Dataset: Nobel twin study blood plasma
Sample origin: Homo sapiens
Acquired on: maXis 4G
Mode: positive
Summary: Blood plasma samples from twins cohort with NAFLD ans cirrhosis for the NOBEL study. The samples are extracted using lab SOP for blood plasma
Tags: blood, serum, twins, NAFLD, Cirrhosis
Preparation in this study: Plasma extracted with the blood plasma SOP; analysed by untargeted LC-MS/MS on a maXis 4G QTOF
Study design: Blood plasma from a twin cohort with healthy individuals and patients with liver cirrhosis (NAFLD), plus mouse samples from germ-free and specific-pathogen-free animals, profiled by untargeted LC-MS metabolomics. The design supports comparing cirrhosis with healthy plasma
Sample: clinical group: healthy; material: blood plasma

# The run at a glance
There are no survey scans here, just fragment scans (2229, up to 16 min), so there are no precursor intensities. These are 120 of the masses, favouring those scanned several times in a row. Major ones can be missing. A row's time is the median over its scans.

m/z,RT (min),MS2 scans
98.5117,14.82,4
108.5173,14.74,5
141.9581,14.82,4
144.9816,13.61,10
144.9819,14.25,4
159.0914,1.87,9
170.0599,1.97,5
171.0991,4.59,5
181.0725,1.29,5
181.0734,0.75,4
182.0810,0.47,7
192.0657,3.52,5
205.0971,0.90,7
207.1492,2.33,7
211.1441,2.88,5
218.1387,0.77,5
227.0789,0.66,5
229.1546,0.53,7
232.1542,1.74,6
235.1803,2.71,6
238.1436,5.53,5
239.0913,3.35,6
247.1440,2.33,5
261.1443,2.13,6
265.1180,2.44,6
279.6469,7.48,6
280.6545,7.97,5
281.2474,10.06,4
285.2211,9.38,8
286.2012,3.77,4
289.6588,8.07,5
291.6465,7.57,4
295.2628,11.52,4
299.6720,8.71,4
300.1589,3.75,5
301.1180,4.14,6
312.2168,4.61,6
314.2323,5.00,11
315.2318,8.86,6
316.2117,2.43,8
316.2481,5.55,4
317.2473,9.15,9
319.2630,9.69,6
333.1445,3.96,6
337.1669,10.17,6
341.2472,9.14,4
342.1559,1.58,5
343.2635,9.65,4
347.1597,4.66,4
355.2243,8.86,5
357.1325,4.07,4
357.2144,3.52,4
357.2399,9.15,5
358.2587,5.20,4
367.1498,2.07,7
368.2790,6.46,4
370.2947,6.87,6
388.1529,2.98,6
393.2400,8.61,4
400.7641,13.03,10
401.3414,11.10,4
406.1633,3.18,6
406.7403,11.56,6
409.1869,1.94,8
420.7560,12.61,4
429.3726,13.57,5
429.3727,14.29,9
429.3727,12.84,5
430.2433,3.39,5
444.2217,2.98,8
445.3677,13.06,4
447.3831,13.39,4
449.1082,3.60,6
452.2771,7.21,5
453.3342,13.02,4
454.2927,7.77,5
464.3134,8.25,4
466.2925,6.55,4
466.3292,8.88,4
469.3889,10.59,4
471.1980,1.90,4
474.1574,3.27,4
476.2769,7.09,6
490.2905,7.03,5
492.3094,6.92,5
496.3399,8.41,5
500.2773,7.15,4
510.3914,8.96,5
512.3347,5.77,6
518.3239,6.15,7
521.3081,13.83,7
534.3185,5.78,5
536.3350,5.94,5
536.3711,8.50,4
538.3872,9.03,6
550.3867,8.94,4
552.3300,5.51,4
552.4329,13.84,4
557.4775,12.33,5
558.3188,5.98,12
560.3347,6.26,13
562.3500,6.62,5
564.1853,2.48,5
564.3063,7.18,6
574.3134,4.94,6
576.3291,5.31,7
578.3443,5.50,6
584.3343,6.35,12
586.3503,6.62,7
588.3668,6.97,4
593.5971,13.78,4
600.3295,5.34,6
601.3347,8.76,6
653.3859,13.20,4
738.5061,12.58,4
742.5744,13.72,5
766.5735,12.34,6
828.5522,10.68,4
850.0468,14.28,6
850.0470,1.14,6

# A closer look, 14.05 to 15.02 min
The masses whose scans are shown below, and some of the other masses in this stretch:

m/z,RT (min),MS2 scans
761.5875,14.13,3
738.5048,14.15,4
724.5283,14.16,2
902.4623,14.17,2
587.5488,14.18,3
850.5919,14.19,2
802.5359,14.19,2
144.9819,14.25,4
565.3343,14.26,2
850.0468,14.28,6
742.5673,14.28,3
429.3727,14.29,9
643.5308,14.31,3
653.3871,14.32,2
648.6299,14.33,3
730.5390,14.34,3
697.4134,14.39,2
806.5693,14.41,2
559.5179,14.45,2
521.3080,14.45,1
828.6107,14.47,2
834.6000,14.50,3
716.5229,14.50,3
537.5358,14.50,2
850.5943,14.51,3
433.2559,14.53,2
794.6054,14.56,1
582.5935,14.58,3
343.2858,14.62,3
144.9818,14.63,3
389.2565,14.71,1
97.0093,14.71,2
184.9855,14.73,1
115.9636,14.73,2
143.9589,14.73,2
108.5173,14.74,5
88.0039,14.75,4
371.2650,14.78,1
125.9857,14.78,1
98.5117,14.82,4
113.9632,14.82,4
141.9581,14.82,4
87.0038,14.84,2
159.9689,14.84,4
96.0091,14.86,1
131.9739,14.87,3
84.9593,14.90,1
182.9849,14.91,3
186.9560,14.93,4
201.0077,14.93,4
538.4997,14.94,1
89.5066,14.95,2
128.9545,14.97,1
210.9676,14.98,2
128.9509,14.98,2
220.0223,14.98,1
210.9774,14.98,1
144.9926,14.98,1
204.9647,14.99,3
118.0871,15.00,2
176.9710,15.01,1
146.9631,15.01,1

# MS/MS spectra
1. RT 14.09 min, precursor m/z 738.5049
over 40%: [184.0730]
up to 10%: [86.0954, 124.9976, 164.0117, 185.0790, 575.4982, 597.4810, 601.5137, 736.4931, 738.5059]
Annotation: Ion formula probably C39H74NNaO8P+. Likely class: Glycerophospholipids. This scan alone may not settle the call.
Peak formulas, by exact mass:
- m/z 86.0954 C5H12N+
- m/z 601.5137 C37H70NaO4+
- m/z 738.5059 precursor

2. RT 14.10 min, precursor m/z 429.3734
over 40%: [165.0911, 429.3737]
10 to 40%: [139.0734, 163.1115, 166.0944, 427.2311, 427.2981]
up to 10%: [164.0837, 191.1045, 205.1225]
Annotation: Ion formula probably C29H49O2+.
Peak formulas, by exact mass:
- m/z 163.1115 C11H15O+
- m/z 164.0837 C10H12O2+•
- m/z 165.0911 C10H13O2+
- m/z 205.1225 C13H17O2+
- m/z 429.3737 precursor

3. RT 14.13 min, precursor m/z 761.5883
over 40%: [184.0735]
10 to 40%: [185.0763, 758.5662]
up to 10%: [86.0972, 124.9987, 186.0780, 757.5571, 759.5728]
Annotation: Likely the lipid PC 34:1 (C42H82NO8P, [M+H]+). The selected precursor is its M+1 isotope peak.

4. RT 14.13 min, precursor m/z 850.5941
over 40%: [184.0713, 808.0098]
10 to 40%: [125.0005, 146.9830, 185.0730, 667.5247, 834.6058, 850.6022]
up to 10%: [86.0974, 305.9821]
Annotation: Ion formula probably C48H85NO9P+.

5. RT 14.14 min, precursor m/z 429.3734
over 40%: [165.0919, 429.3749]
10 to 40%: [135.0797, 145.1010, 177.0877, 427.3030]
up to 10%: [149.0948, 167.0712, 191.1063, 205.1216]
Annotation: By mass alone: 145.1010 C11H13+, 135.0797 C9H11O+. Formula: undetermined. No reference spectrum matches.

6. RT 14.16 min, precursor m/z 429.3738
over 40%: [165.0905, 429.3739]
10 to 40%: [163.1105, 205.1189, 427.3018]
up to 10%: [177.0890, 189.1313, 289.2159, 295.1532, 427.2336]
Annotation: The ion is C29H49O2+. This scan alone may not settle the call.
Peak formulas, by exact mass:
- m/z 163.1105 C11H15O+
- m/z 165.0905 C10H13O2+
- m/z 289.2159 C19H29O2+
- m/z 429.3739 precursor

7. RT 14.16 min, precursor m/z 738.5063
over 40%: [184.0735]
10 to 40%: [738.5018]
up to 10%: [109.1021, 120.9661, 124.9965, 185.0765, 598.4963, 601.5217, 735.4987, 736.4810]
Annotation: Ion formula probably C39H74NNaO8P+. Another ion of the same compound would help confirm this.

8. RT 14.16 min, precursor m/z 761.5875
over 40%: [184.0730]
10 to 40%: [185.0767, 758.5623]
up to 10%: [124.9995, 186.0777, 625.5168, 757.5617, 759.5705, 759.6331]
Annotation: [M+H]+ of PC 34:1, C42H82NO8P. The selected precursor is its M+1 isotope peak.

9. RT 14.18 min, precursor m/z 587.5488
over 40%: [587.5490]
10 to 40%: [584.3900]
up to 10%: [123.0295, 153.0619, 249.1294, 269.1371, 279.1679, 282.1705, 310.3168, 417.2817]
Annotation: Ion formula probably C36H72N2NaO2+. Another ion of the same compound would help confirm this.

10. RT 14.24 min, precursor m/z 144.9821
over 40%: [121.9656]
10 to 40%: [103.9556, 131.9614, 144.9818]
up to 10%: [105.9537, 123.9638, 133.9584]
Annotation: Reads as inorganic or metal-containing ion.

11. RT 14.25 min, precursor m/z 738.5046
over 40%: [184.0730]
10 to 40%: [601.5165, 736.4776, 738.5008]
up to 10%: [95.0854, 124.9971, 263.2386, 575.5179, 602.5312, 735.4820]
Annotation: Ion formula probably C39H74NNaO8P+. Likely class: Glycerophospholipids.
Peak formulas, by exact mass:
- m/z 95.0854 C7H11+
- m/z 601.5165 C37H70NaO4+
- m/z 738.5008 precursor

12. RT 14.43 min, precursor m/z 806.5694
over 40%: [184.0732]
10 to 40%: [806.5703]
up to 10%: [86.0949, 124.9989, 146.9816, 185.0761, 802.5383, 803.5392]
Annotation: Likely formula C46H80NO8P ([M+H]+, ion C46H81NO8P+). This scan alone may not settle the call.
Peak formulas, by exact mass:
- m/z 124.9989 C2H6O4P+
- m/z 184.0732 C5H15NO4P+
- m/z 806.5703 precursor

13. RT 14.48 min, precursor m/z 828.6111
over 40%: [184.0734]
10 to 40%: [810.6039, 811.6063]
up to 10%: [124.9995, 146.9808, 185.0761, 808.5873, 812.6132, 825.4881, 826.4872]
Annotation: Ion formula probably C46H87NO9P+. Another ion of the same compound would help confirm this.
Peak formulas, by exact mass:
- m/z 124.9995 C2H6O4P+
- m/z 184.0734 C5H15NO4P+
- m/z 811.6063 C46H86NO8P+•

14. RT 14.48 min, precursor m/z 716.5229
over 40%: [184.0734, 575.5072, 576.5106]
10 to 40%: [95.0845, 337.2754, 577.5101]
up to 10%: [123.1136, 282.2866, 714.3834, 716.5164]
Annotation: The ion is C39H75NO8P+.
Peak formulas, by exact mass:
- m/z 95.0845 C7H11+
- m/z 184.0734 C5H15NO4P+
- m/z 337.2754 C24H35N+•
- m/z 576.5106 C33H71NO4P+
- m/z 716.5164 precursor

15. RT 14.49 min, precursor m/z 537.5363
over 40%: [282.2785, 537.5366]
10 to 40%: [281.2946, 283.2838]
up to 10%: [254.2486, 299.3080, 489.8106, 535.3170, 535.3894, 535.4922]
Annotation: Likely formula C34H68N2O2 ([M+H]+, ion C34H69N2O2+). This scan alone may not settle the call.
Candidates for C34H68N2O2 [M+H]+, with the chance of each:
- N-[2-(hexadecanoylamino)ethyl]hexadecanamide, CCCCCCCCCCCCCCCC(=O)NCCNC(=O)CCCCCCCCCCCCCCC, p=0.23
- 2-hexyl-N-[2-(2-hexyldecanoylamino)ethyl]decanamide, CCCCCCCCC(CCCCCC)C(=O)NCCNC(=O)C(CCCCCC)CCCCCCCC, p=0.04
- other, p=0.73
Peak formulas, by exact mass:
- m/z 281.2946 C18H37N2+
- m/z 282.2785 C18H36NO+
- m/z 537.5366 precursor

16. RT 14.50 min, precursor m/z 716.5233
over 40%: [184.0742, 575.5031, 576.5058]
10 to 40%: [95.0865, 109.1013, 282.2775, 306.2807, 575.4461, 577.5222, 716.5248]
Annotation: The ion is C39H75NO8P+.

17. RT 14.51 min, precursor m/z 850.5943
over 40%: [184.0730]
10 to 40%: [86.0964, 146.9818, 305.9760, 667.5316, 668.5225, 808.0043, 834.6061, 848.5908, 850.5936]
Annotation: Likely the lipid PC 40:6;O (C48H84NO9P, [M+H]+).
Peak formulas, by exact mass:
- m/z 86.0964 C5H12N+
- m/z 184.0730 C5H15NO4P+
- m/z 667.5316 C46H69NO2+•

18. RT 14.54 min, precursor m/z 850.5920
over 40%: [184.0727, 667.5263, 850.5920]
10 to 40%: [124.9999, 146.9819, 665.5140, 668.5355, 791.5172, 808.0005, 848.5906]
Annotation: Ion formula probably C46H86NNaO9P+. Likely class: Glycerophospholipids.
Peak formulas, by exact mass:
- m/z 146.9819 C2H5NaO4P+
- m/z 665.5140 C43H69O5+
- m/z 791.5172 C43H77NaO9P+ loss of C3H9N
- m/z 850.5920 precursor

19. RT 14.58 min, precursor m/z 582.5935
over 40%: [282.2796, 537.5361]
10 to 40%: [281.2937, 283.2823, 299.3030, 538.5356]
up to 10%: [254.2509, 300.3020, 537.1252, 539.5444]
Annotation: Ion formula probably C36H76N3O2+.

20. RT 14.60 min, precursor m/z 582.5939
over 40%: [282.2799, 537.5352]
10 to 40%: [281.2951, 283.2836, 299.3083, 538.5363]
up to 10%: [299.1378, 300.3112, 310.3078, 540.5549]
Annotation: Ion formula probably C36H76N3O2+.

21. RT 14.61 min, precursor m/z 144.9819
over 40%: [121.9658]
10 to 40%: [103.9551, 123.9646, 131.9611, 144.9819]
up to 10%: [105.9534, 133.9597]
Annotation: Reads as inorganic or metal-containing ion.

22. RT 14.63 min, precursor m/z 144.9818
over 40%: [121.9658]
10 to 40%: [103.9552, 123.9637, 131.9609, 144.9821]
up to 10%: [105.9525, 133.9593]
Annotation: Reads as inorganic or metal-containing ion.

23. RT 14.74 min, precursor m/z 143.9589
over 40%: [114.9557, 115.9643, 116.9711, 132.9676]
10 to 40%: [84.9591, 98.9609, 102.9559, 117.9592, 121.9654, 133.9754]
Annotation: Reads as inorganic or metal-containing ion.

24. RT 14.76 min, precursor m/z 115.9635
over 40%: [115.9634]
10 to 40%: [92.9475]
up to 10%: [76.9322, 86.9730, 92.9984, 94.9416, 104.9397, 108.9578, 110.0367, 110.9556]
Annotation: Reads as inorganic or metal-containing ion.

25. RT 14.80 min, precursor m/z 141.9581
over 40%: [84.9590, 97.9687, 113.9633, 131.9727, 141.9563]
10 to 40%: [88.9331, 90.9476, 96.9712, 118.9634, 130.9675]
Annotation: Reads as inorganic or metal-containing ion.

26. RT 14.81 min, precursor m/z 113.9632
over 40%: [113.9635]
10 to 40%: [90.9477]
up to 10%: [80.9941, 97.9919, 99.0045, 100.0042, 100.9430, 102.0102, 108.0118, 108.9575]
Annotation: Reads as inorganic or metal-containing ion.

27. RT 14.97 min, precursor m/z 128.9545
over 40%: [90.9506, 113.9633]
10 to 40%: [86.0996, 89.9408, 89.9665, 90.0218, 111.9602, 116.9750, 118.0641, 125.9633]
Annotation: Reads as inorganic or metal-containing ion.

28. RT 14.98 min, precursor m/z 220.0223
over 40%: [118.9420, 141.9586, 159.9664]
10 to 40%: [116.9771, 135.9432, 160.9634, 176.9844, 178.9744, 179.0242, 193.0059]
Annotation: Reads as inorganic or metal-containing ion.

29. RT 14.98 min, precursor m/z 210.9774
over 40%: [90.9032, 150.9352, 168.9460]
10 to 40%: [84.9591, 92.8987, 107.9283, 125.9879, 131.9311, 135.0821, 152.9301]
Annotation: Reads as inorganic or metal-containing ion.

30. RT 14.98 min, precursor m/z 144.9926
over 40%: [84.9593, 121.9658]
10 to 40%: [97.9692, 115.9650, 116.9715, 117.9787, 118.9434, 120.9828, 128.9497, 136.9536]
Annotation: Reads as inorganic or metal-containing ion.

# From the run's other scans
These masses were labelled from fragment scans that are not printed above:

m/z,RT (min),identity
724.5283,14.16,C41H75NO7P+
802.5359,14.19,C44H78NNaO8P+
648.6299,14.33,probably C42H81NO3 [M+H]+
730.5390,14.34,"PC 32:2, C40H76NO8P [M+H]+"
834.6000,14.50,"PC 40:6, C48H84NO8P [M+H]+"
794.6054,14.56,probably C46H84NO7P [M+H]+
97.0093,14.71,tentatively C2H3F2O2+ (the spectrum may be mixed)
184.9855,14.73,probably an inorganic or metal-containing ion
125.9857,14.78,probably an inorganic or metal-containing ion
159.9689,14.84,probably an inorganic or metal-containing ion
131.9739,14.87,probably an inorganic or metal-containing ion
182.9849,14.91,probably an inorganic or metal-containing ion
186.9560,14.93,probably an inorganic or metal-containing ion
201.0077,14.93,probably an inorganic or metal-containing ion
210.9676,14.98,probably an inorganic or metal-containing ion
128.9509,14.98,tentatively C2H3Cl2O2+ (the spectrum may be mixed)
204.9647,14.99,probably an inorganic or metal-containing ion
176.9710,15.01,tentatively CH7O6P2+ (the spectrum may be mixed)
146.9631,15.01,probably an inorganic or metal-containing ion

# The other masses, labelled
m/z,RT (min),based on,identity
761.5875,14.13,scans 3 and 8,perhaps an isotope peak of C42H83NO8P+
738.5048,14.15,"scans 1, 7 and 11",tentatively C39H74NNaO8P+
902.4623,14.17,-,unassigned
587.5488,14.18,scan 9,tentatively C36H72N2NaO2+
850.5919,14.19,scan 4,tentatively C48H85NO9P+
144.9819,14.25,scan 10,probably an inorganic or metal-containing ion
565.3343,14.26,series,"likely a PEG-type polymer or detergent, in a series with steps of C2H4O"
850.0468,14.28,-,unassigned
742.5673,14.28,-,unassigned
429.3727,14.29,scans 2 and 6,tentatively C29H49O2+
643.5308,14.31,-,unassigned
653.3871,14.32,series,"likely a PEG-type polymer or detergent, in a series with steps of C2H4O"
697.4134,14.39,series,"likely a PEG-type polymer or detergent, in a series with steps of C2H4O"
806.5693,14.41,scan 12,probably C46H80NO8P [M+H]+
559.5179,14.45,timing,probably [M+Na]+ of the molecule that gives 537.5358 (C34H68N2O2)
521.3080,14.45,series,"likely a PEG-type polymer or detergent, in a series with steps of C2H4O"
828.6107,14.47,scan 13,tentatively C46H87NO9P+
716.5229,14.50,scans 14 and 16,C39H75NO8P+
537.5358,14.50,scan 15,probably C34H68N2O2 [M+H]+
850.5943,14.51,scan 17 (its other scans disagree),"likely PC 40:6;O, C48H84NO9P [M+H]+"
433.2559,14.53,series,"likely a PEG-type polymer or detergent, in a series with steps of C2H4O"
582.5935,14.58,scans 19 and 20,tentatively C36H76N3O2+
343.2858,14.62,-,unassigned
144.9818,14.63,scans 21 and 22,probably an inorganic or metal-containing ion
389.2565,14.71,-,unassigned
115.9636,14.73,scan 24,probably an inorganic or metal-containing ion
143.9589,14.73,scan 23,probably an inorganic or metal-containing ion
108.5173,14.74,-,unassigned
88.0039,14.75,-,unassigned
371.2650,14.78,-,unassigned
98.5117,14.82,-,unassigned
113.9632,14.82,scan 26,probably an inorganic or metal-containing ion
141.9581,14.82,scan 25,probably an inorganic or metal-containing ion
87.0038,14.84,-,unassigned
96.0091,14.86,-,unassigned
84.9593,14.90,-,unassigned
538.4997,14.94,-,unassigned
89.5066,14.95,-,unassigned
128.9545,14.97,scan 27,probably an inorganic or metal-containing ion
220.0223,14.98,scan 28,probably an inorganic or metal-containing ion
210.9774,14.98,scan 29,probably an inorganic or metal-containing ion
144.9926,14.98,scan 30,probably an inorganic or metal-containing ion
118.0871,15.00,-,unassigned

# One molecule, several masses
- At 14.50 min, 2 masses probably come from one molecule, C34H68N2O2: 537.5358 [M+H]+ and 559.5179 [M+Na]+.